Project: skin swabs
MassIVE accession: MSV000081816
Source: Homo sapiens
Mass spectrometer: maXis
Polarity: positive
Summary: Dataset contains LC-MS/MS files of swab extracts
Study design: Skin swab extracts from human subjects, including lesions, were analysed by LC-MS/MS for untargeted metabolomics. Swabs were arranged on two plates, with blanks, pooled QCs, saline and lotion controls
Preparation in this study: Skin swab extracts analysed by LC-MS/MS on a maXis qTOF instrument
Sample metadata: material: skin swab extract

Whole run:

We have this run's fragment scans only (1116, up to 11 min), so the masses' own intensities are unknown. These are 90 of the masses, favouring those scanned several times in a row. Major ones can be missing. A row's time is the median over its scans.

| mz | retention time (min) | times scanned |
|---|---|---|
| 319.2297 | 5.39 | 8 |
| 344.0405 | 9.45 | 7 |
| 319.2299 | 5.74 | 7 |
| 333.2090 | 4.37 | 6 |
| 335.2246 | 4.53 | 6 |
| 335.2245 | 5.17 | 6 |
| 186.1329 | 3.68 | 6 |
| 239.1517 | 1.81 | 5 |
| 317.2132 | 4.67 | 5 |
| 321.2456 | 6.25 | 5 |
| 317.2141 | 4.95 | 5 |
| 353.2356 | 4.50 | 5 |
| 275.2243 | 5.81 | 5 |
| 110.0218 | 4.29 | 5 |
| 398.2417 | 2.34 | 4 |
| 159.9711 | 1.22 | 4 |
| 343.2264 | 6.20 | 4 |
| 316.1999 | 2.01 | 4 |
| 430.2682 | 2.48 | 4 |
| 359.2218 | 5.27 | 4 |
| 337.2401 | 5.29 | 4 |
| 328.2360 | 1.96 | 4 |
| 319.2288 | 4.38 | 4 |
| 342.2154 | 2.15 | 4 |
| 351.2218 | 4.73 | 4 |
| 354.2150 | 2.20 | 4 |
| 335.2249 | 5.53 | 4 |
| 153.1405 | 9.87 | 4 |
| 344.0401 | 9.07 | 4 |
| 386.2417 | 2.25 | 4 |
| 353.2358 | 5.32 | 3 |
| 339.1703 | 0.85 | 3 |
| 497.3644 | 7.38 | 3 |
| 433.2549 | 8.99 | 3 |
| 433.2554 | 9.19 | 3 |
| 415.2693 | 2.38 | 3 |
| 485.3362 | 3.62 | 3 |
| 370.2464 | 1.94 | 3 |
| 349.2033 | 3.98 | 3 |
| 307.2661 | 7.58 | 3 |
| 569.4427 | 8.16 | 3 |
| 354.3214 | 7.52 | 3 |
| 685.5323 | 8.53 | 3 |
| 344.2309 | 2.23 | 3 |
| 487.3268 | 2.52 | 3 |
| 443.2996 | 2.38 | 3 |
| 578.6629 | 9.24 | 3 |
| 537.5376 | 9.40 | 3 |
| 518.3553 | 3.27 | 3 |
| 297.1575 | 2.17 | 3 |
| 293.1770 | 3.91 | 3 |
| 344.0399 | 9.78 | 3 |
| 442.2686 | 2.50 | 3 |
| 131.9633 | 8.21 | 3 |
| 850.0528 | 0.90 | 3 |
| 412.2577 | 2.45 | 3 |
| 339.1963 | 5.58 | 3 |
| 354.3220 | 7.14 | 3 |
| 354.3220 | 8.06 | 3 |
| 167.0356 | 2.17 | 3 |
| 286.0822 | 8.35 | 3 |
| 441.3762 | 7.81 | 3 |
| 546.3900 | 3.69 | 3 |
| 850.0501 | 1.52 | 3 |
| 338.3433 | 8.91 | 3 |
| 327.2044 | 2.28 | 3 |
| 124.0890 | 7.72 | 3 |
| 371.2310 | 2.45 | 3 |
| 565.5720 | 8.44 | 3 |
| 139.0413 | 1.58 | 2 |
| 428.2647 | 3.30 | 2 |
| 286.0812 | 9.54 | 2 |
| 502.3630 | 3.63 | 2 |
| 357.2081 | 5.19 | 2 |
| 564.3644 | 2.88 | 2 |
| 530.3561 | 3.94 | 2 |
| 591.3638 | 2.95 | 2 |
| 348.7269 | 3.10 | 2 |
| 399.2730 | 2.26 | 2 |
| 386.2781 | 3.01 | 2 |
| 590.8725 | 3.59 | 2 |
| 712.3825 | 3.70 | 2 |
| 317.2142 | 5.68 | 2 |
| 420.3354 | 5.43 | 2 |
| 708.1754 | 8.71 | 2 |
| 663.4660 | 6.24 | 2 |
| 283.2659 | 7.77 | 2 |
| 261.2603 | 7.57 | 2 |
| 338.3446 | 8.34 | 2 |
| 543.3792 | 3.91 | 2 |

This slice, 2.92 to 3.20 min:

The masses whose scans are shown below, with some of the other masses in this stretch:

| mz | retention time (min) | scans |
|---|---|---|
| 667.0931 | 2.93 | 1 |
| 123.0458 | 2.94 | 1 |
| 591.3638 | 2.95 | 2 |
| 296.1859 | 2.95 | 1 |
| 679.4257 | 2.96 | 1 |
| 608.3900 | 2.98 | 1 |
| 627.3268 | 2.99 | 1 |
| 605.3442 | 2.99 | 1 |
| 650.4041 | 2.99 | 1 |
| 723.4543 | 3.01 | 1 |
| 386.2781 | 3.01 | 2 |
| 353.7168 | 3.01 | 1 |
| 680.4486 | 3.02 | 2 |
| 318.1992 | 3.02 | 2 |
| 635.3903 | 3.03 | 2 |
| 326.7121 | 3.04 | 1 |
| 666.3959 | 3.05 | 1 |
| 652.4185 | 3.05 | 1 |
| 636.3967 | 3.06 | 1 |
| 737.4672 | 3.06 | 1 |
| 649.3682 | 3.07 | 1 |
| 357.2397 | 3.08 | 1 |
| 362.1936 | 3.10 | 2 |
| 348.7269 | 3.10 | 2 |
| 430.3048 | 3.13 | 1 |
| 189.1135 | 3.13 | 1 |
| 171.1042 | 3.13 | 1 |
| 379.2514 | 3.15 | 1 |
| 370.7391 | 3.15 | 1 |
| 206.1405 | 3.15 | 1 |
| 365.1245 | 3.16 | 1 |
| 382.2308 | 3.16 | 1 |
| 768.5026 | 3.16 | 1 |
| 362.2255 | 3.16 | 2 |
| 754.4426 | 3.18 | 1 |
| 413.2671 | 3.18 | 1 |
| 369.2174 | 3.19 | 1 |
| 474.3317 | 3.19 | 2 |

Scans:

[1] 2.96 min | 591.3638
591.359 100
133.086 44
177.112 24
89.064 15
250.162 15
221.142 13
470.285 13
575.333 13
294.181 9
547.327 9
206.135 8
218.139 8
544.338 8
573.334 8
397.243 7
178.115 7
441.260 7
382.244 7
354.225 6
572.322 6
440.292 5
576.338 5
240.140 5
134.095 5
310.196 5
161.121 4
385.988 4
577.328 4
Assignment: [M+H]+ of C26H54O14, probably HO-PEG13-OH, OCCOCCOCCOCCOCCOCCOCCOCCOCCOCCOCCOCCOCCO. A better scan would help confirm this. (p = 0.76).
Annotated peaks: m/z 591.359 C26H55O14+ precursor | m/z 575.333 C25H51O14+ (CH4 lost) | m/z 547.327 C24H51O13+ (C2H4O lost) | m/z 397.243 C18H37O9+ from *CCOCCOCCOCCOCCOCCOCCOCCOCCO | m/z 177.112 C8H17O4+ from *CCOCCOCCOCCO | m/z 133.086 C6H13O3+ from *CCOCCOCCO
Candidates for C26H54O14 [M+H]+, with the chance of each: HO-PEG13-OH, OCCOCCOCCOCCOCCOCCOCCOCCOCCOCCOCCOCCOCCO (0.76) | other (0.24)

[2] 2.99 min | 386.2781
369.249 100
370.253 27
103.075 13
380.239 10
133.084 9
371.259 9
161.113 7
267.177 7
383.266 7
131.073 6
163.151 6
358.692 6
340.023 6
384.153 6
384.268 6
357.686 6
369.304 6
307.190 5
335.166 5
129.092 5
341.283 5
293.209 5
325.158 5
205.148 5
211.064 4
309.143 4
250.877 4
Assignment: Ranked ion formulas (unconfirmed): C23H36N3O2+ 0.63. The first would be C23H35N3O2 as [M+H]+. Assuming C23H36N3O2+: peaks explained: 369.249 C23H33N2O2+, 267.177 C19H23O+, 129.092 C7H13O2+, 103.075 C5H11O2+. Mass differences fit NH3 to 369.249.

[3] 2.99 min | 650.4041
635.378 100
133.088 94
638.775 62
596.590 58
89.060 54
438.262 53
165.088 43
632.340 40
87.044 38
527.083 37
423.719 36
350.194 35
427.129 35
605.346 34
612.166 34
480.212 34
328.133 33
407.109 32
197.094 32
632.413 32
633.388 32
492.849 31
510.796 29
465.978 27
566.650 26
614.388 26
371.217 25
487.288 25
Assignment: Mass differences fit 2 H2O to 614.388, C2H7N to 605.346. Small ions: 89.060 C4H9O2+, 87.044 C4H7O2+. Possible markers: 89.060 (polyethylene glycol unit).

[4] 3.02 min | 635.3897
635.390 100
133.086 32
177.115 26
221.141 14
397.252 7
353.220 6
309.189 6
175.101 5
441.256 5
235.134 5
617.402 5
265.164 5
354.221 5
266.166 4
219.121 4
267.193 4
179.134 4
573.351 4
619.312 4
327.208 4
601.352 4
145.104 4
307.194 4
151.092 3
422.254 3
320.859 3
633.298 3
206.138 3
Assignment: Tentatively HO-PEG14-OH, OCCOCCOCCOCCOCCOCCOCCOCCOCCOCCOCCOCCOCCOCCO or a related isomer (C28H58O15, [M+H]+).

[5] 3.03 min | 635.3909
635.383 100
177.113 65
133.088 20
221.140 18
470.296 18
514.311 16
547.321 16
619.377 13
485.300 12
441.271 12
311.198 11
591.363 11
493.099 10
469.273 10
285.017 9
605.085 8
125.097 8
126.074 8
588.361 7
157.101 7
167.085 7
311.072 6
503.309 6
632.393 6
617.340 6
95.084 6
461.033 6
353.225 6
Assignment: [M+H]+ of C28H58O15, probably HO-PEG14-OH, OCCOCCOCCOCCOCCOCCOCCOCCOCCOCCOCCOCCOCCOCCO. A better scan would help confirm this. (p = 0.72).
Annotated peaks: m/z 635.383 C28H59O15+ precursor | m/z 591.363 C26H55O14+ (C2H4O lost) | m/z 503.309 C22H47O12+ from *OCCOCCOCCOCCOCCOCCOCCOCCOCCOCCOCCO | m/z 485.300 C22H45O11+ from *CCOCCOCCOCCOCCOCCOCCOCCOCCOCCOCCO | m/z 441.271 C20H41O10+ from *CCOCCOCCOCCOCCOCCOCCOCCOCCOCCO | m/z 311.198 C21H27O2+ | m/z 221.140 C10H21O5+ from *CCOCCOCCOCCOCCO | m/z 177.113 C8H17O4+ from *CCOCCOCCOCCO | m/z 167.085 C13H11+ | m/z 157.101 C12H13+ | m/z 125.097 C8H13O+ | m/z 95.084 C7H11+
Candidates for C28H58O15 [M+H]+, with the chance of each: HO-PEG14-OH, OCCOCCOCCOCCOCCOCCOCCOCCOCCOCCOCCOCCOCCOCCO (0.72) | other (0.28)

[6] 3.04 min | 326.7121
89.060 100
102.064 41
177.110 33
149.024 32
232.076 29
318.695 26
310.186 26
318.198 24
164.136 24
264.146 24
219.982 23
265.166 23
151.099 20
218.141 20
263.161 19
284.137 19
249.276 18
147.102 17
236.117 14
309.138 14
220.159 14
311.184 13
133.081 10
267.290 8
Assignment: Small ions: 102.064 C3H8N3O+, 89.060 C4H9O2+. Possible markers: 89.060 (polyethylene glycol unit).

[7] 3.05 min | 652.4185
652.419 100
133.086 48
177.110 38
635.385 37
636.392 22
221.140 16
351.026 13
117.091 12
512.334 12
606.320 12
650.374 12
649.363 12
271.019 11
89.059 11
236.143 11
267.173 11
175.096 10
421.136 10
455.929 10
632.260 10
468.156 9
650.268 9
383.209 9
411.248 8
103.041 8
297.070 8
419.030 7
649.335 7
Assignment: Appears at about the same time as scan 5, and together they fit one molecule, C28H58O15, as [M+H]+ there and [M+NH4]+ here. That would make the ion C28H62NO15+.

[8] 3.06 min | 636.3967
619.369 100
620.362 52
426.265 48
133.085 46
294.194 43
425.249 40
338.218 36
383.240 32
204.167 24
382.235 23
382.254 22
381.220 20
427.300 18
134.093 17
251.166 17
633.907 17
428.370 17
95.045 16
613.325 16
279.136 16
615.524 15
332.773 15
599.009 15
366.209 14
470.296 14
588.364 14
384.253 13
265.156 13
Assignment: Ranked ion formulas (unconfirmed): C37H54N3O6+ 0.10. Mass differences fit NH3 to 619.369.

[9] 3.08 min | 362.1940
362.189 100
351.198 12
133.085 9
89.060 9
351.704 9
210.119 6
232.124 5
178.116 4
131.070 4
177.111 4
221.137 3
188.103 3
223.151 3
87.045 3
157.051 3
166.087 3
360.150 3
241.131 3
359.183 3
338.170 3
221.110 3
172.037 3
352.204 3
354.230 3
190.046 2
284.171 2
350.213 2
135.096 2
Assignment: Small ions: 89.060 C4H9O2+, 87.045 C4H7O2+. Possible markers: 89.060 (polyethylene glycol unit).

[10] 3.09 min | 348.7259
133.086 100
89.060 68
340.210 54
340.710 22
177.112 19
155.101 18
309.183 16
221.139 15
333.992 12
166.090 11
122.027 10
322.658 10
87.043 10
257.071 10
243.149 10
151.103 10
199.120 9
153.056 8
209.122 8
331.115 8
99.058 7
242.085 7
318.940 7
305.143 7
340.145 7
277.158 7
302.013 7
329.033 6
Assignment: Small ions: 89.060 C4H9O2+, 87.043 C4H7O2+. Possible markers: 89.060 (polyethylene glycol unit).

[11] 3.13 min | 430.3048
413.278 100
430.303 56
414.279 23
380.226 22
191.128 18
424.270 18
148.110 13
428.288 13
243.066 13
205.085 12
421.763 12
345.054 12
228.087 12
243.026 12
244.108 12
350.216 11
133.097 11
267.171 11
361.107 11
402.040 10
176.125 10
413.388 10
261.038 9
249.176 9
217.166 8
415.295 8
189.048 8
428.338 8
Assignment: Ranked ion formulas (unconfirmed): C25H40N3O3+ 0.50. Mass differences fit NH3 to 413.278.

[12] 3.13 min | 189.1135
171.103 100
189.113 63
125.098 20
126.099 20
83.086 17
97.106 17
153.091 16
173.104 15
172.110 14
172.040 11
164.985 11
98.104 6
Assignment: Tentatively Azelaic acid, O=C(O)CCCCCCCC(=O)O (C9H16O4, [M+H]+). (p = 0.66). Class: Fatty Acyls. A better scan would help confirm this.
Annotated peaks: m/z 189.113 C9H17O4+ precursor | m/z 171.103 C9H15O3+ (H2O lost) | m/z 153.091 C9H13O2+ (2 H2O lost) | m/z 83.086 C6H11+
Candidates for C9H16O4 [M+H]+, with the chance of each: Azelaic acid, O=C(O)CCCCCCCC(=O)O (0.66) | other (0.34)

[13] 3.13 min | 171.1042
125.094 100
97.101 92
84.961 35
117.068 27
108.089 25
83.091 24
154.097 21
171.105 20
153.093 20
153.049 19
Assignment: Mass differences fit H2O to 153.093.

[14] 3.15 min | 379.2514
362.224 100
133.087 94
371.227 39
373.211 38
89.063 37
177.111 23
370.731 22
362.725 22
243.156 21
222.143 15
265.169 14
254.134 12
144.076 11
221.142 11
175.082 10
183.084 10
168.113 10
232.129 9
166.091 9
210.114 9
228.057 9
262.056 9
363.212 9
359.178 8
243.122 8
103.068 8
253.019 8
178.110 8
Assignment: Mass differences fit NH3 to 362.224.

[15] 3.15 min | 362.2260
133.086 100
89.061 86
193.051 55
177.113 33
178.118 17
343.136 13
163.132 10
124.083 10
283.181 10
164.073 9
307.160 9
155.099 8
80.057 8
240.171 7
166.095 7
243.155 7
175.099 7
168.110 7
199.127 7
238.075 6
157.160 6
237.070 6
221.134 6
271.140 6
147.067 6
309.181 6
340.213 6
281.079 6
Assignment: Small ions: 163.132 C8H19O3+, 157.160 C10H21O+, 89.061 C4H9O2+. Possible markers: 89.061 (polyethylene glycol unit).

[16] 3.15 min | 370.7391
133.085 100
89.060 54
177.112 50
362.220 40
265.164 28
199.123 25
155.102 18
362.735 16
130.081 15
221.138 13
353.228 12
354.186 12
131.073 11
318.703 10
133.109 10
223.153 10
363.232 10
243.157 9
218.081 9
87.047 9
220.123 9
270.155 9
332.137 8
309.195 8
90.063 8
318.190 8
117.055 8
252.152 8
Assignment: Small ions: 89.060 C4H9O2+. Possible markers: 89.060 (polyethylene glycol unit).

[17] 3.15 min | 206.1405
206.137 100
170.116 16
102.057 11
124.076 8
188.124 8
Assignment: Tentatively Dexpanthenol, CC(C)(CO)C(O)C(=O)NCCCO or a related isomer (C9H19NO4, [M+H]+). (p = 0.52).
Annotated peaks: m/z 206.137 C9H20NO4+ precursor | m/z 170.116 C9H16NO2+ (2 H2O lost) | m/z 124.076 C7H10NO+
Candidates for C9H19NO4 [M+H]+, with the chance of each: Dexpanthenol, CC(C)(CO)C(O)C(=O)NCCCO (0.20) | CCCC(O)C1NC(CO)C(O)C1O (0.09) | other (0.71)

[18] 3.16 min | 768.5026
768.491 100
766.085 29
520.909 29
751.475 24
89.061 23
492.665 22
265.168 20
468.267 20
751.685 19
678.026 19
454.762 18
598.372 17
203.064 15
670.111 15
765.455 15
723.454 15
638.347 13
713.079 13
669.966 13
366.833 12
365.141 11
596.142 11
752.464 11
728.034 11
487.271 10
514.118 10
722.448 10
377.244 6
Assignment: Mass differences fit NH3 to 751.475. Small ions: 89.061 C4H9O2+. Possible markers: 89.061 (polyethylene glycol unit).

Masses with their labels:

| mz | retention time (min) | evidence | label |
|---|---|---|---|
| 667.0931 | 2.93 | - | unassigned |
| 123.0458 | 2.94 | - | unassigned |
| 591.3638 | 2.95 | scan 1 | likely HO-PEG13-OH, C26H54O14 [M+H]+, usually a lab contaminant |
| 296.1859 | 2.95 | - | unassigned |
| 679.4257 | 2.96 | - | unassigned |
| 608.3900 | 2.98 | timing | probably [M+NH4]+ of the molecule that gives 591.3638 (likely HO-PEG13-OH), usually a lab contaminant |
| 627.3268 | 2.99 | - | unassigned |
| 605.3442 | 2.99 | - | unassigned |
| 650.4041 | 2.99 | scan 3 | unassigned |
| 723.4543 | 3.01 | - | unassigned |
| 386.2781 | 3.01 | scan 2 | unassigned |
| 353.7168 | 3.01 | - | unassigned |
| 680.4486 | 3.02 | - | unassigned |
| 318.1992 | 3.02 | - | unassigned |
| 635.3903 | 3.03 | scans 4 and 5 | likely HO-PEG14-OH, C28H58O15 [M+H]+, usually a lab contaminant |
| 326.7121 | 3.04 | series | likely a PEG-type polymer or detergent, in a series with steps of C2H4O |
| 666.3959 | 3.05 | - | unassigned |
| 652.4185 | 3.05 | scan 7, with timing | probably [M+NH4]+ of the molecule that gives 635.3903 (likely HO-PEG14-OH), usually a lab contaminant |
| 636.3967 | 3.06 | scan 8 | unassigned |
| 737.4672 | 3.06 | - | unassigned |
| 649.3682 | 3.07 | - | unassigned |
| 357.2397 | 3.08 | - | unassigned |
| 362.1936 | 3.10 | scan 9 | unassigned |
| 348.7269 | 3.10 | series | likely a PEG-type polymer or detergent, in a series with steps of C2H4O |
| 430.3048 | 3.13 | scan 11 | unassigned |
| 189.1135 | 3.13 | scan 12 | tentatively Azelaic acid, C9H16O4 [M+H]+ |
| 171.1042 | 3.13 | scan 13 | unassigned |
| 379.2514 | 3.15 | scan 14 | unassigned |
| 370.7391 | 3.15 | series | likely a PEG-type polymer or detergent, in a series with steps of C2H4O |
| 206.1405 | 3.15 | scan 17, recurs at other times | tentatively Dexpanthenol or an isomer, C9H19NO4 [M+H]+ (perhaps background, or a peak's tail) |
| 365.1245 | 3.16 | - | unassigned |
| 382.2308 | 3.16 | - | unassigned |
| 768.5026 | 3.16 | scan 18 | unassigned |
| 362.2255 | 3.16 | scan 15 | unassigned |
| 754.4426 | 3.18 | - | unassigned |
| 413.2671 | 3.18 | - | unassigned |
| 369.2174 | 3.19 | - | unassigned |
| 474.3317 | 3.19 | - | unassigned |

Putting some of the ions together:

- At 2.95 min, 2 masses probably come from one molecule, likely HO-PEG13-OH (C26H54O14), usually a lab contaminant: 591.3638 [M+H]+ and 608.3900 [M+NH4]+.
- At 3.03 min, 2 masses probably come from one molecule, likely HO-PEG14-OH (C28H58O15), usually a lab contaminant: 635.3903 [M+H]+ and 652.4185 [M+NH4]+.